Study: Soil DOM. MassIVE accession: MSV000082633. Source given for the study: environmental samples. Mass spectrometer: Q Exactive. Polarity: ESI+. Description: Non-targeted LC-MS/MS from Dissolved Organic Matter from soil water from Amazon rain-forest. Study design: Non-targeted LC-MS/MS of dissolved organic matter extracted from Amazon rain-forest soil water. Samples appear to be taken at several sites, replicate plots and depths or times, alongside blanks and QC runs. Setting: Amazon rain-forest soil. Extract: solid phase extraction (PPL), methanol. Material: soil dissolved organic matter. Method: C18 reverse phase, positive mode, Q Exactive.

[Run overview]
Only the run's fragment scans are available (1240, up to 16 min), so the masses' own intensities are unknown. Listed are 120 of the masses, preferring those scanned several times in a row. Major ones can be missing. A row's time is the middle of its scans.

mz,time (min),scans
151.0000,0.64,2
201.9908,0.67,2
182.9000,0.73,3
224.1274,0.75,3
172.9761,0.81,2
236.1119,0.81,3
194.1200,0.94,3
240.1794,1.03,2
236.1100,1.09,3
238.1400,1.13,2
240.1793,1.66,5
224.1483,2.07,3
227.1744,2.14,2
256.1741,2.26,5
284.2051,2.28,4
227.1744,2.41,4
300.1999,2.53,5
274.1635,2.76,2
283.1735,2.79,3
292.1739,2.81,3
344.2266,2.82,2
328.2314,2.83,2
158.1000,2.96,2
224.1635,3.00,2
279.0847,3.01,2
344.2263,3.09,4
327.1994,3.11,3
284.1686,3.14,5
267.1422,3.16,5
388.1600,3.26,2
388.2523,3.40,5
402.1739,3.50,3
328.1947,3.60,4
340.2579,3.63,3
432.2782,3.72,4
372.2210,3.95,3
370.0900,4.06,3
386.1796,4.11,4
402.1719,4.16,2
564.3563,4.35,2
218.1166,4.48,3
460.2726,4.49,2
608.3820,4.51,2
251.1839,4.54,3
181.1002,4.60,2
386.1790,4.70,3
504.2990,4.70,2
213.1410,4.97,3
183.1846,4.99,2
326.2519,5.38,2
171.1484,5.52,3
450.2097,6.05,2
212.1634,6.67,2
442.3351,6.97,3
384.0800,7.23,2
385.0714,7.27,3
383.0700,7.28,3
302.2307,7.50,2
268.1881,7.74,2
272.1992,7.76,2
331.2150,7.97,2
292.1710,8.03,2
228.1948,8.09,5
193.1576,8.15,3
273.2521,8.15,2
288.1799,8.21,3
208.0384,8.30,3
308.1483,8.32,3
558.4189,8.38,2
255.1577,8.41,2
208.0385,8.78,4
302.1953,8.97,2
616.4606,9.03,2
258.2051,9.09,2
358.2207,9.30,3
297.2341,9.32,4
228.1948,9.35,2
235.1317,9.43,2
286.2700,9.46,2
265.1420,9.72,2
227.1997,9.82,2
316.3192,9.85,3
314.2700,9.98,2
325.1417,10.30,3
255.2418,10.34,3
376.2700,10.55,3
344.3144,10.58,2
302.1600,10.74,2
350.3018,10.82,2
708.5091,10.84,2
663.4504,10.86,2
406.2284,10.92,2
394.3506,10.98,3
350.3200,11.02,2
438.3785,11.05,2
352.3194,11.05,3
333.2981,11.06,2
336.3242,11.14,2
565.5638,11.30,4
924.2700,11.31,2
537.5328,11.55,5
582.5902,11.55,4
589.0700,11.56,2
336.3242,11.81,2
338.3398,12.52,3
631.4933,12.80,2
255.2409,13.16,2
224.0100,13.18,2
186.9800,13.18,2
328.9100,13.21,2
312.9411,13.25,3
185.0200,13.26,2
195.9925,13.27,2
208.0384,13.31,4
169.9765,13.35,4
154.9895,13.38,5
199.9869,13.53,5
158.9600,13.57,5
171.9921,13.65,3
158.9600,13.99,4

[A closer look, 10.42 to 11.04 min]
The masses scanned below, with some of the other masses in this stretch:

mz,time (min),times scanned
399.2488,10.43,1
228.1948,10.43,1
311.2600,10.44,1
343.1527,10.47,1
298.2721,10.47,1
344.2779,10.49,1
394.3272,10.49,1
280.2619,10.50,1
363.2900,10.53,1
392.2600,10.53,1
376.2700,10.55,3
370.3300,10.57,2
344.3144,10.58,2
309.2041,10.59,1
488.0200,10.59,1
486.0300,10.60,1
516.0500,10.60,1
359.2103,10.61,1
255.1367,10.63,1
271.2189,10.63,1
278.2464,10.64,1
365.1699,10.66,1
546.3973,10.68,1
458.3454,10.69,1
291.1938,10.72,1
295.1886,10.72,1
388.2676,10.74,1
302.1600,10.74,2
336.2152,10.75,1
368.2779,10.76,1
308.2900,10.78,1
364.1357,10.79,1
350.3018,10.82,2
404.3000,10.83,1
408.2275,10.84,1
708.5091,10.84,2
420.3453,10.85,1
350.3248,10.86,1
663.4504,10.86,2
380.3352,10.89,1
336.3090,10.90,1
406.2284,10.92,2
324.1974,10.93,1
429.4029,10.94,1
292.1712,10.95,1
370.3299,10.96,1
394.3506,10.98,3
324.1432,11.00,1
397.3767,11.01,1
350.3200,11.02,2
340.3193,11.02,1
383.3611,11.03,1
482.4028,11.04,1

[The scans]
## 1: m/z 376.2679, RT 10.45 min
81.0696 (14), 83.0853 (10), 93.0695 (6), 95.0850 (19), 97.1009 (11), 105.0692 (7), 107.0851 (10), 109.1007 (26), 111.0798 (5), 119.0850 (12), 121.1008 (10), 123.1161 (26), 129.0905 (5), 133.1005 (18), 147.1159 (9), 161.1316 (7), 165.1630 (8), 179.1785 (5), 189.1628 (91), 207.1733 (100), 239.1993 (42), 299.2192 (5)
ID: Likely formula C19H34O6 ([M+NH4]+, ion C19H38NO6+).
Assigned peaks:
- 299.2192: C17H31O4+ (loss of C2H7NO2)
- 239.1993: C15H27O2+
- 189.1628: C14H21+
- 179.1785: C13H23+
- 165.1630: C12H21+
- 161.1316: C12H17+
- 147.1159: C11H15+
- 133.1005: C10H13+
- 129.0905: C7H13O2+
- 123.1161: C9H15+
- 121.1008: C9H13+
- 119.0850: C9H11+
- 111.0798: C7H11O+
- 109.1007: C8H13+
- 107.0851: C8H11+
- 105.0692: C8H9+
- 97.1009: C7H13+
- 95.0850: C7H11+
- 93.0695: C7H9+
- 83.0853: C6H11+
- 81.0696: C6H9+

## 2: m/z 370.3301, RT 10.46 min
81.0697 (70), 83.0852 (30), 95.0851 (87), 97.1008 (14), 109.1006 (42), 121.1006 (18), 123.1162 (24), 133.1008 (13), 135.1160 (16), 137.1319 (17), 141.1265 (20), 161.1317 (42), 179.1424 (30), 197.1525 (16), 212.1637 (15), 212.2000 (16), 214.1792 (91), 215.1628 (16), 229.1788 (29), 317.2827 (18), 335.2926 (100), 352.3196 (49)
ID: The ion is C22H44NO3+.
Assigned peaks:
- 352.3196: C22H42NO2+ (loss of H2O)
- 335.2926: C22H39O2+ (loss of H2O + NH3)
- 317.2827: C22H37O+ (loss of 2 H2O + NH3)
- 229.1788: C13H25O3+
- 215.1628: C12H23O3+
- 214.1792: C12H24NO2+
- 212.2000: C13H26NO+
- 212.1637: C12H22NO2+
- 197.1525: C12H21O2+
- 179.1424: C12H19O+
- 161.1317: C12H17+
- 141.1265: C9H17O+
- 137.1319: C10H17+
- 135.1160: C10H15+
- 133.1008: C10H13+
- 123.1162: C9H15+
- 121.1006: C9H13+
- 109.1006: C8H13+
- 97.1008: C7H13+
- 95.0851: C7H11+
- 83.0852: C6H11+
- 81.0697: C6H9+

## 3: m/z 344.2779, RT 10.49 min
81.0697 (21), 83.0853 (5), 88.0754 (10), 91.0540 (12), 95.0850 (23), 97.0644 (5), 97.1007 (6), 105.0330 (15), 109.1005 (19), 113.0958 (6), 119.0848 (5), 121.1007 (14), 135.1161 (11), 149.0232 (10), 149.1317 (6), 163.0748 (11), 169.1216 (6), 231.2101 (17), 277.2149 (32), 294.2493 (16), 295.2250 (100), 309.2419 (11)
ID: The ion is C19H38NO4+. Class: Fatty Acyls.
Assigned peaks:
- 309.2419: C19H33O3+ (loss of H2O + NH3)
- 295.2250: C18H31O3+
- 277.2149: C18H29O2+
- 231.2101: C17H27+
- 169.1216: C10H17O2+
- 163.0748: C10H11O2+
- 149.1317: C11H17+
- 135.1161: C10H15+
- 121.1007: C9H13+
- 119.0848: C9H11+
- 113.0958: C7H13O+
- 109.1005: C8H13+
- 105.0330: C7H5O+
- 97.1007: C7H13+
- 97.0644: C6H9O+
- 95.0850: C7H11+
- 91.0540: C7H7+
- 83.0853: C6H11+
- 81.0697: C6H9+

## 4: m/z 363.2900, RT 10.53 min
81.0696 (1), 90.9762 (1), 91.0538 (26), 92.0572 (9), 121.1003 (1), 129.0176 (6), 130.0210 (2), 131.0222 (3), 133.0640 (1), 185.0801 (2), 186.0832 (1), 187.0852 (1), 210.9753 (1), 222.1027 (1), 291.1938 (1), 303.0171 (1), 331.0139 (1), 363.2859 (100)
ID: By mass alone: 129.0176 C5H5O4+, 91.0538 C7H7+. Often a marker: 91.0538 (benzyl or tropylium); isomers are possible. Formula: undetermined. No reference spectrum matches.

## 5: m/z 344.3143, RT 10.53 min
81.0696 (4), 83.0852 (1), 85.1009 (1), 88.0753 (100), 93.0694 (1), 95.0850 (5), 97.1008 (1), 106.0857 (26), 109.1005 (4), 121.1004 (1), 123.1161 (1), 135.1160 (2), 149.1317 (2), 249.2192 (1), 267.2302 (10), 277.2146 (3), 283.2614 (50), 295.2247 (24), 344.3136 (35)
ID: Likely formula C20H41NO3 ([M+H]+, ion C20H42NO3+).
Assigned peaks:
- 344.3136: C20H42NO3+ precursor
- 283.2614: C18H35O2+ (loss of C2H7NO)
- 267.2302: C17H31O2+
- 106.0857: C4H12NO2+
- 95.0850: C7H11+
- 88.0753: C4H10NO+
Ranked candidates for C20H41NO3 [M+H]+:
- N,N-bis(2-hydroxyethyl)hexadecanamide, CCCCCCCCCCCCCCCC(=O)N(CCO)CCO 45%
- 2-(2-hydroxyethylamino)ethyl hexadecanoate, CCCCCCCCCCCCCCCC(=O)OCCNCCO (in silico) 5%
- not listed 50%

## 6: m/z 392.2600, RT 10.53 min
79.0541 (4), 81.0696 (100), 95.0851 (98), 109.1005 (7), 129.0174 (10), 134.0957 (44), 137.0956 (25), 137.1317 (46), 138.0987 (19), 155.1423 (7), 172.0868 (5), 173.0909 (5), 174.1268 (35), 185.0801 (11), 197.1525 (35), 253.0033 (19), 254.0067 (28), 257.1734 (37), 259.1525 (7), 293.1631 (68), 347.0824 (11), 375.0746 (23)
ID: By mass alone: 174.1268 C12H16N+, 173.0909 C7H13N2O3+, 155.1423 C10H19O+, 137.1317 C10H17+, 137.0956 C9H13O+, 134.0957 C9H12N+, 109.1005 C8H13+, 95.0851 C7H11+, 81.0696 C6H9+. Formula: undetermined. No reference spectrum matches.

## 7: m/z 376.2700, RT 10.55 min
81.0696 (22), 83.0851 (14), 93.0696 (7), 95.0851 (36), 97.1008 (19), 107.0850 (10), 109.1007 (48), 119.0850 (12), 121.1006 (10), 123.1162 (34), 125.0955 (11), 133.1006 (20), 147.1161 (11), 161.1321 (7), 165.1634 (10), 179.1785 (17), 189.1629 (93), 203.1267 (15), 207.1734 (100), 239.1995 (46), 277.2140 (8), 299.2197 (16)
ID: By mass alone: 165.1634 C12H21+, 161.1321 C12H17+, 147.1161 C11H15+, 133.1006 C10H13+, 125.0955 C8H13O+, 123.1162 C9H15+, 121.1006 C9H13+, 119.0850 C9H11+, 109.1007 C8H13+, 107.0850 C8H11+, 97.1008 C7H13+, 95.0851 C7H11+, 93.0696 C7H9+, 83.0851 C6H11+, 81.0696 C6H9+. Formula: undetermined. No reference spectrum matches.

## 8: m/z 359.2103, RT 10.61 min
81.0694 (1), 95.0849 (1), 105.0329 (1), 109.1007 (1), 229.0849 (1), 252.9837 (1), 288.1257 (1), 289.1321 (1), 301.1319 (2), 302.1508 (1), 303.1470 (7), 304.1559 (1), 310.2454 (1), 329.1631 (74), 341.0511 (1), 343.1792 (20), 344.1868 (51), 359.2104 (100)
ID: Likely formula C24H26N2O ([M+H]+, ion C24H27N2O+).
Assigned peaks:
- 359.2104: C24H27N2O+ precursor
- 344.1868: C23H24N2O+•
- 343.1792: C23H23N2O+ (loss of CH4)
- 329.1631: C22H21N2O+ (loss of C2H6)
- 303.1470: C20H19N2O+ (loss of C4H8)

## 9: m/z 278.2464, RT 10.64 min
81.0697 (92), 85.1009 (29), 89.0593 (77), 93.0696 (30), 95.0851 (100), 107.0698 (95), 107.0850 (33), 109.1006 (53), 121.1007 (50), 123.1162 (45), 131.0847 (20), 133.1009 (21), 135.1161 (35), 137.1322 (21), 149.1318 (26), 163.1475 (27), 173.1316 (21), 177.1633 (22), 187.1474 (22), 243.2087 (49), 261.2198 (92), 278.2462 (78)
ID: The ion is C18H32NO+.
Assigned peaks:
- 278.2462: C18H32NO+ precursor
- 261.2198: C18H29O+ (loss of NH3)
- 243.2087: C18H27+ (loss of H2O + NH3)
- 177.1633: C13H21+
- 163.1475: C12H19+
- 149.1318: C11H17+
- 137.1322: C10H17+
- 135.1161: C10H15+
- 133.1009: C10H13+
- 131.0847: C10H11+
- 123.1162: C9H15+
- 121.1007: C9H13+
- 109.1006: C8H13+
- 107.0850: C8H11+
- 95.0851: C7H11+
- 93.0696: C7H9+
- 85.1009: C6H13+
- 81.0697: C6H9+

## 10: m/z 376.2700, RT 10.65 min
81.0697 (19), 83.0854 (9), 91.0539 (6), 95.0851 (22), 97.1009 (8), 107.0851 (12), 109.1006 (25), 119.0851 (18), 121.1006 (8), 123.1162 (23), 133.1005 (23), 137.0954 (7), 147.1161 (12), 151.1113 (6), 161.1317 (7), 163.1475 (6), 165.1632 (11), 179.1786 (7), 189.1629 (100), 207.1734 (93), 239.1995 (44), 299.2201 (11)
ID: By mass alone: 165.1632 C12H21+, 163.1475 C12H19+, 161.1317 C12H17+, 151.1113 C10H15O+, 147.1161 C11H15+, 137.0954 C9H13O+, 133.1005 C10H13+, 123.1162 C9H15+, 121.1006 C9H13+, 119.0851 C9H11+, 109.1006 C8H13+, 107.0851 C8H11+, 97.1009 C7H13+, 95.0851 C7H11+, 91.0539 C7H7+, 83.0854 C6H11+, 81.0697 C6H9+. Formula: undetermined. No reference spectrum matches.

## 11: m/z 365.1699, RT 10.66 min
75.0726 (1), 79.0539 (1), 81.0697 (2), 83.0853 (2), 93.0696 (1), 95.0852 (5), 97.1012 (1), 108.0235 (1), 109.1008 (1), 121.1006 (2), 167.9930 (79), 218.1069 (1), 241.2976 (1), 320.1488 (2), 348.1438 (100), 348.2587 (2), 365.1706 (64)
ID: Losses from the precursor: NH3 to 348.1438. Tentative formulas, best first: C19H29N2OS2+ 0.89. The first would be C19H28N2OS2 as [M+H]+. Assuming C19H29N2OS2+: assigned product ions: 348.1438 C19H26NOS2+, 167.9930 C7H6NS2+, 95.0852 C7H11+. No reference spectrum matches.

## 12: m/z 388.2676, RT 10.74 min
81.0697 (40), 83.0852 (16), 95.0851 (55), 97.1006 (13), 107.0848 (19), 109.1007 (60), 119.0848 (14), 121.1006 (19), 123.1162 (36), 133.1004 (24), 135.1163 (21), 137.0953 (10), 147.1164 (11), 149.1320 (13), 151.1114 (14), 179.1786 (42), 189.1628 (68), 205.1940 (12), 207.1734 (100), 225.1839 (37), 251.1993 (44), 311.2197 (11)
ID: Likely formula C20H34O6 ([M+NH4]+, ion C20H38NO6+).
Assigned peaks:
- 311.2197: C18H31O4+ (loss of C2H7NO2)
- 251.1993: C16H27O2+
- 225.1839: C14H25O2+
- 207.1734: C14H23O+
- 205.1940: C15H25+
- 189.1628: C14H21+
- 179.1786: C13H23+
- 151.1114: C10H15O+
- 149.1320: C11H17+
- 147.1164: C11H15+
- 137.0953: C9H13O+
- 135.1163: C10H15+
- 133.1004: C10H13+
- 123.1162: C9H15+
- 121.1006: C9H13+
- 119.0848: C9H11+
- 109.1007: C8H13+
- 107.0848: C8H11+
- 97.1006: C7H13+
- 95.0851: C7H11+
- 83.0852: C6H11+
- 81.0697: C6H9+

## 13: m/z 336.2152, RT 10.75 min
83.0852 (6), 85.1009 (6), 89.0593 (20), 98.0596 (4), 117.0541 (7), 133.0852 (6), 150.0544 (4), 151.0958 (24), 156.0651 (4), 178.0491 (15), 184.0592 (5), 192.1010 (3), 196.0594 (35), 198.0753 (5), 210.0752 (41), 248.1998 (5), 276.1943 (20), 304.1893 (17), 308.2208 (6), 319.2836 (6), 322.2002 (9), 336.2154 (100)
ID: Likely formula C19H29NO4 ([M+H]+, ion C19H30NO4+).
Assigned peaks:
- 336.2154: C19H30NO4+ precursor
- 322.2002: C18H28NO4+ (loss of CH2)
- 308.2208: C18H30NO3+ (loss of CO)
- 304.1893: C18H26NO3+ (loss of CH4O)
- 276.1943: C17H26NO2+ (loss of C2H4O2)
- 248.1998: C16H26NO+ (loss of C3H4O3)
- 210.0752: C10H12NO4+
- 198.0753: C9H12NO4+
- 196.0594: C9H10NO4+
- 192.1010: C11H14NO2+
- 184.0592: C8H10NO4+
- 178.0491: C9H8NO3+
- 156.0651: C7H10NO3+
- 151.0958: C6H15O4+
- 150.0544: C8H8NO2+
- 117.0541: C5H9O3+
- 98.0596: C5H8NO+
- 85.1009: C6H13+
- 83.0852: C6H11+

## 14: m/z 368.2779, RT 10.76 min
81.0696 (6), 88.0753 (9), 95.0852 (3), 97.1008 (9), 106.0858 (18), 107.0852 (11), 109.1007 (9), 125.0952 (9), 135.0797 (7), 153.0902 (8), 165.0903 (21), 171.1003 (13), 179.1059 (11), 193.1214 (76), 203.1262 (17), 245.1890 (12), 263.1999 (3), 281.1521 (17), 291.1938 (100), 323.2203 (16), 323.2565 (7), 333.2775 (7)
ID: Likely formula C21H34O4 ([M+NH4]+, ion C21H38NO4+).
Assigned peaks:
- 323.2565: C20H35O3+ (loss of CH3NO)
- 323.2203: C19H31O4+ (loss of C2H7N)
- 291.1938: C18H27O3+
- 203.1262: C10H19O4+
- 193.1214: C12H17O2+
- 179.1059: C11H15O2+
- 171.1003: C9H15O3+
- 165.0903: C10H13O2+
- 153.0902: C9H13O2+
- 135.0797: C9H11O+
- 125.0952: C8H13O+
- 109.1007: C8H13+
- 107.0852: C8H11+
- 97.1008: C7H13+
- 81.0696: C6H9+

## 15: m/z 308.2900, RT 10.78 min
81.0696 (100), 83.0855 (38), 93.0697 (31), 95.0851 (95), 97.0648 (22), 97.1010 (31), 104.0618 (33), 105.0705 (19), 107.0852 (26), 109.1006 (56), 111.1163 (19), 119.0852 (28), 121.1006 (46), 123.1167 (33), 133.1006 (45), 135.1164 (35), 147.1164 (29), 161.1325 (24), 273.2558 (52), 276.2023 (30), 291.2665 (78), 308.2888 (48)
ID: By mass alone: 107.0852 C8H11+, 97.1010 C7H13+, 97.0648 C6H9O+, 95.0851 C7H11+, 93.0697 C7H9+, 83.0855 C6H11+, 81.0696 C6H9+. Formula: undetermined. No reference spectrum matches.

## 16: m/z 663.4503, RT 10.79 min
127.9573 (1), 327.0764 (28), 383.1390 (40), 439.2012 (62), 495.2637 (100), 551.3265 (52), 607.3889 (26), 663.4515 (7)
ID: Putatively Tris(2,4-di-tert-butylphenyl)phosphate (C42H63O4P, [M+H]+): CC(C)(C)c1ccc(OP(=O)(Oc2ccc(C(C)(C)C)cc2C(C)(C)C)Oc2ccc(C(C)(C)C)cc2C(C)(C)C)c(C(C)(C)C)c1.
Assigned peaks:
- 663.4515: C42H64O4P+ precursor
- 607.3889: C38H56O4P+ (loss of C4H8)
- 551.3265: C34H48O4P+
- 495.2637: C30H40O4P+
- 439.2012: C26H32O4P+
- 383.1390: C22H24O4P+

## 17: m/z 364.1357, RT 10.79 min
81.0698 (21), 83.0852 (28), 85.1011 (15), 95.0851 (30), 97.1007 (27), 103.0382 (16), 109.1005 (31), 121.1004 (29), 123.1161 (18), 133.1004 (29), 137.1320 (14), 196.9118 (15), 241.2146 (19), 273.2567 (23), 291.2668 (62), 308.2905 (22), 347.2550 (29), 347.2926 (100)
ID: By mass alone: 137.1320 C10H17+, 133.1004 C10H13+, 123.1161 C9H15+, 121.1004 C9H13+, 109.1005 C8H13+, 103.0382 C4H7O3+, 97.1007 C7H13+, 95.0851 C7H11+, 85.1011 C6H13+, 83.0852 C6H11+, 81.0698 C6H9+. Formula: undetermined. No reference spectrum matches.

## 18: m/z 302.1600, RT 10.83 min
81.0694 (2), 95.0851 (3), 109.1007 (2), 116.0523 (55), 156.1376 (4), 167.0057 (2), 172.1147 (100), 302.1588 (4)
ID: Tentative formulas, best first: C15H28NOS2+ 0.55. The first would be C15H27NOS2 as [M+H]+. Assuming C15H28NOS2+: assigned product ions: 172.1147 C9H18NS+, 156.1376 C9H18NO+, 116.0523 C5H10NS+. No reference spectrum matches.

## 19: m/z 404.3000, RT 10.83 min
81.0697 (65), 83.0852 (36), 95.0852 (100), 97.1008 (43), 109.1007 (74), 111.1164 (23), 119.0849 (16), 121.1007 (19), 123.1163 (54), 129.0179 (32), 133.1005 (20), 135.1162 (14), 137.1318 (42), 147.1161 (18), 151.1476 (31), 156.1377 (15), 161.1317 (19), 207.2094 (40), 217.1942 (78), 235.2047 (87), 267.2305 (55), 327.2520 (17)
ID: Likely formula C21H38O6 ([M+NH4]+, ion C21H42NO6+).
Assigned peaks:
- 327.2520: C19H35O4+ (loss of C2H7NO2)
- 267.2305: C17H31O2+
- 217.1942: C16H25+
- 207.2094: C15H27+
- 161.1317: C12H17+
- 156.1377: C9H18NO+
- 151.1476: C11H19+
- 147.1161: C11H15+
- 137.1318: C10H17+
- 135.1162: C10H15+
- 133.1005: C10H13+
- 129.0179: C5H5O4+
- 123.1163: C9H15+
- 121.1007: C9H13+
- 119.0849: C9H11+
- 111.1164: C8H15+
- 109.1007: C8H13+
- 97.1008: C7H13+
- 95.0852: C7H11+
- 83.0852: C6H11+
- 81.0697: C6H9+

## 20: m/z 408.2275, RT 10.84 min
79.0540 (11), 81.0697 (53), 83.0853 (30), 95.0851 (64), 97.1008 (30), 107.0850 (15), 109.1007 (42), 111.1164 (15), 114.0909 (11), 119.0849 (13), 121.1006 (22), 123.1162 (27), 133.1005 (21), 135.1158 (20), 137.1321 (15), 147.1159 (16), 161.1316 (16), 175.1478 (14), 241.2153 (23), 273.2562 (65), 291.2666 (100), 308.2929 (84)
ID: By mass alone: 161.1316 C12H17+, 147.1159 C11H15+, 137.1321 C10H17+, 135.1158 C10H15+, 133.1005 C10H13+, 123.1162 C9H15+, 121.1006 C9H13+, 119.0849 C9H11+, 114.0909 C6H12NO+, 111.1164 C8H15+, 109.1007 C8H13+, 107.0850 C8H11+, 97.1008 C7H13+, 95.0851 C7H11+, 83.0853 C6H11+, 81.0697 C6H9+, 79.0540 C6H7+. Formula: undetermined. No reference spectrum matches.

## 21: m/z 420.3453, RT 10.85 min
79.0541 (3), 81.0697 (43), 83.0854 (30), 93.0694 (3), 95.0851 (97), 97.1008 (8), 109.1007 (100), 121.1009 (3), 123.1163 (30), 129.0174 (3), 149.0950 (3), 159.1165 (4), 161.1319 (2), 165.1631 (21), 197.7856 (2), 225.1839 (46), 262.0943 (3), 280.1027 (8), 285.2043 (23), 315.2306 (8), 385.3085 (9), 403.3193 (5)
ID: The ion is C26H46NO3+.
Assigned peaks:
- 403.3193: C26H43O3+ (loss of NH3)
- 385.3085: C26H41O2+ (loss of H2O + NH3)
- 225.1839: C14H25O2+
- 165.1631: C12H21+
- 123.1163: C9H15+
- 109.1007: C8H13+
- 97.1008: C7H13+
- 95.0851: C7H11+
- 83.0854: C6H11+
- 81.0697: C6H9+

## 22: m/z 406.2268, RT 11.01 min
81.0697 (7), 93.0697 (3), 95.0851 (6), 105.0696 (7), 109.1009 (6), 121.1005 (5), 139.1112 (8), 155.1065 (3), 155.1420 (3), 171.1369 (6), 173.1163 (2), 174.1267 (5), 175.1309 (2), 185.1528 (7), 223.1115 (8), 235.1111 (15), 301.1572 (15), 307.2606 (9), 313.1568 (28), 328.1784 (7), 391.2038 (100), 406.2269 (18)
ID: By mass alone: 139.1112 C9H15O+, 109.1009 C8H13+, 105.0696 C8H9+, 95.0851 C7H11+, 81.0697 C6H9+. Formula: undetermined. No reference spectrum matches.

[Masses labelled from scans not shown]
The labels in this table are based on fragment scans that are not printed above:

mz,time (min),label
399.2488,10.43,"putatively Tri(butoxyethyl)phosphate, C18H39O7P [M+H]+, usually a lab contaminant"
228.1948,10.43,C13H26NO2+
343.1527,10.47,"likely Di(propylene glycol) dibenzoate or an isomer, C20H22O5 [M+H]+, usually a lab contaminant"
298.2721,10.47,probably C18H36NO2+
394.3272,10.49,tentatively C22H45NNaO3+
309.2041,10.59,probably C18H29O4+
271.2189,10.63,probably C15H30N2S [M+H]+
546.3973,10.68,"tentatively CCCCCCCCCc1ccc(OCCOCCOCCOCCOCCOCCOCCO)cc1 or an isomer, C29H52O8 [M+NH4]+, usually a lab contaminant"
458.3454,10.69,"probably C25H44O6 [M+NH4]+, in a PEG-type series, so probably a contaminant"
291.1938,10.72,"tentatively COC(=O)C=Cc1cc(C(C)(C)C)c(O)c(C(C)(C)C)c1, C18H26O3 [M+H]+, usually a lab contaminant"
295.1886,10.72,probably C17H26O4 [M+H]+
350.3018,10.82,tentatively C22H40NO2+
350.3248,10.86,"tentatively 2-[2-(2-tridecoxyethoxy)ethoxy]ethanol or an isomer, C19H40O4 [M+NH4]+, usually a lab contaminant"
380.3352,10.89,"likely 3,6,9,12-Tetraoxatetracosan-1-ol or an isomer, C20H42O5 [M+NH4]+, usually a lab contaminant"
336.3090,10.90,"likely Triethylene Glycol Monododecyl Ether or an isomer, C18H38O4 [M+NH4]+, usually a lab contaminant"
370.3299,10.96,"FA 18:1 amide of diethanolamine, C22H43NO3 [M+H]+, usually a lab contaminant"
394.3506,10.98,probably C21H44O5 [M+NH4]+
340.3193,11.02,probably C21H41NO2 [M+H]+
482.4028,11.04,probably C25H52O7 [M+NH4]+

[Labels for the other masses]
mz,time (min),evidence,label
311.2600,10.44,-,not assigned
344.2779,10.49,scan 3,C19H38NO4+
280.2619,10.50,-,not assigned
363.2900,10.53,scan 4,not assigned
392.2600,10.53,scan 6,not assigned
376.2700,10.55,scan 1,probably C19H34O6 [M+NH4]+
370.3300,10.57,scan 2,C22H44NO3+
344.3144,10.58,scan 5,probably C20H41NO3 [M+H]+
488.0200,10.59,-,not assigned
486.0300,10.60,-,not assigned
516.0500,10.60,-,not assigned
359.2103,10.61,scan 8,probably C24H26N2O [M+H]+
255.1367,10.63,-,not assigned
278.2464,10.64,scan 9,C18H32NO+
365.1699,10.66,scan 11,not assigned
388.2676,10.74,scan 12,probably C20H34O6 [M+NH4]+
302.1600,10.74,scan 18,not assigned
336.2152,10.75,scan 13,probably C19H29NO4 [M+H]+
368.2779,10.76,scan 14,probably C21H34O4 [M+NH4]+
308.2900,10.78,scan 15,not assigned
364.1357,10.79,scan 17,not assigned
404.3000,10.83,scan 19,probably C21H38O6 [M+NH4]+
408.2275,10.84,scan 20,not assigned
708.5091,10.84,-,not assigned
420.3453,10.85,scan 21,C26H46NO3+
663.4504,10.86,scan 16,"putatively Tris(2,4-di-tert-butylphenyl)phosphate, C42H63O4P [M+H]+, usually a lab contaminant"
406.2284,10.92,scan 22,not assigned
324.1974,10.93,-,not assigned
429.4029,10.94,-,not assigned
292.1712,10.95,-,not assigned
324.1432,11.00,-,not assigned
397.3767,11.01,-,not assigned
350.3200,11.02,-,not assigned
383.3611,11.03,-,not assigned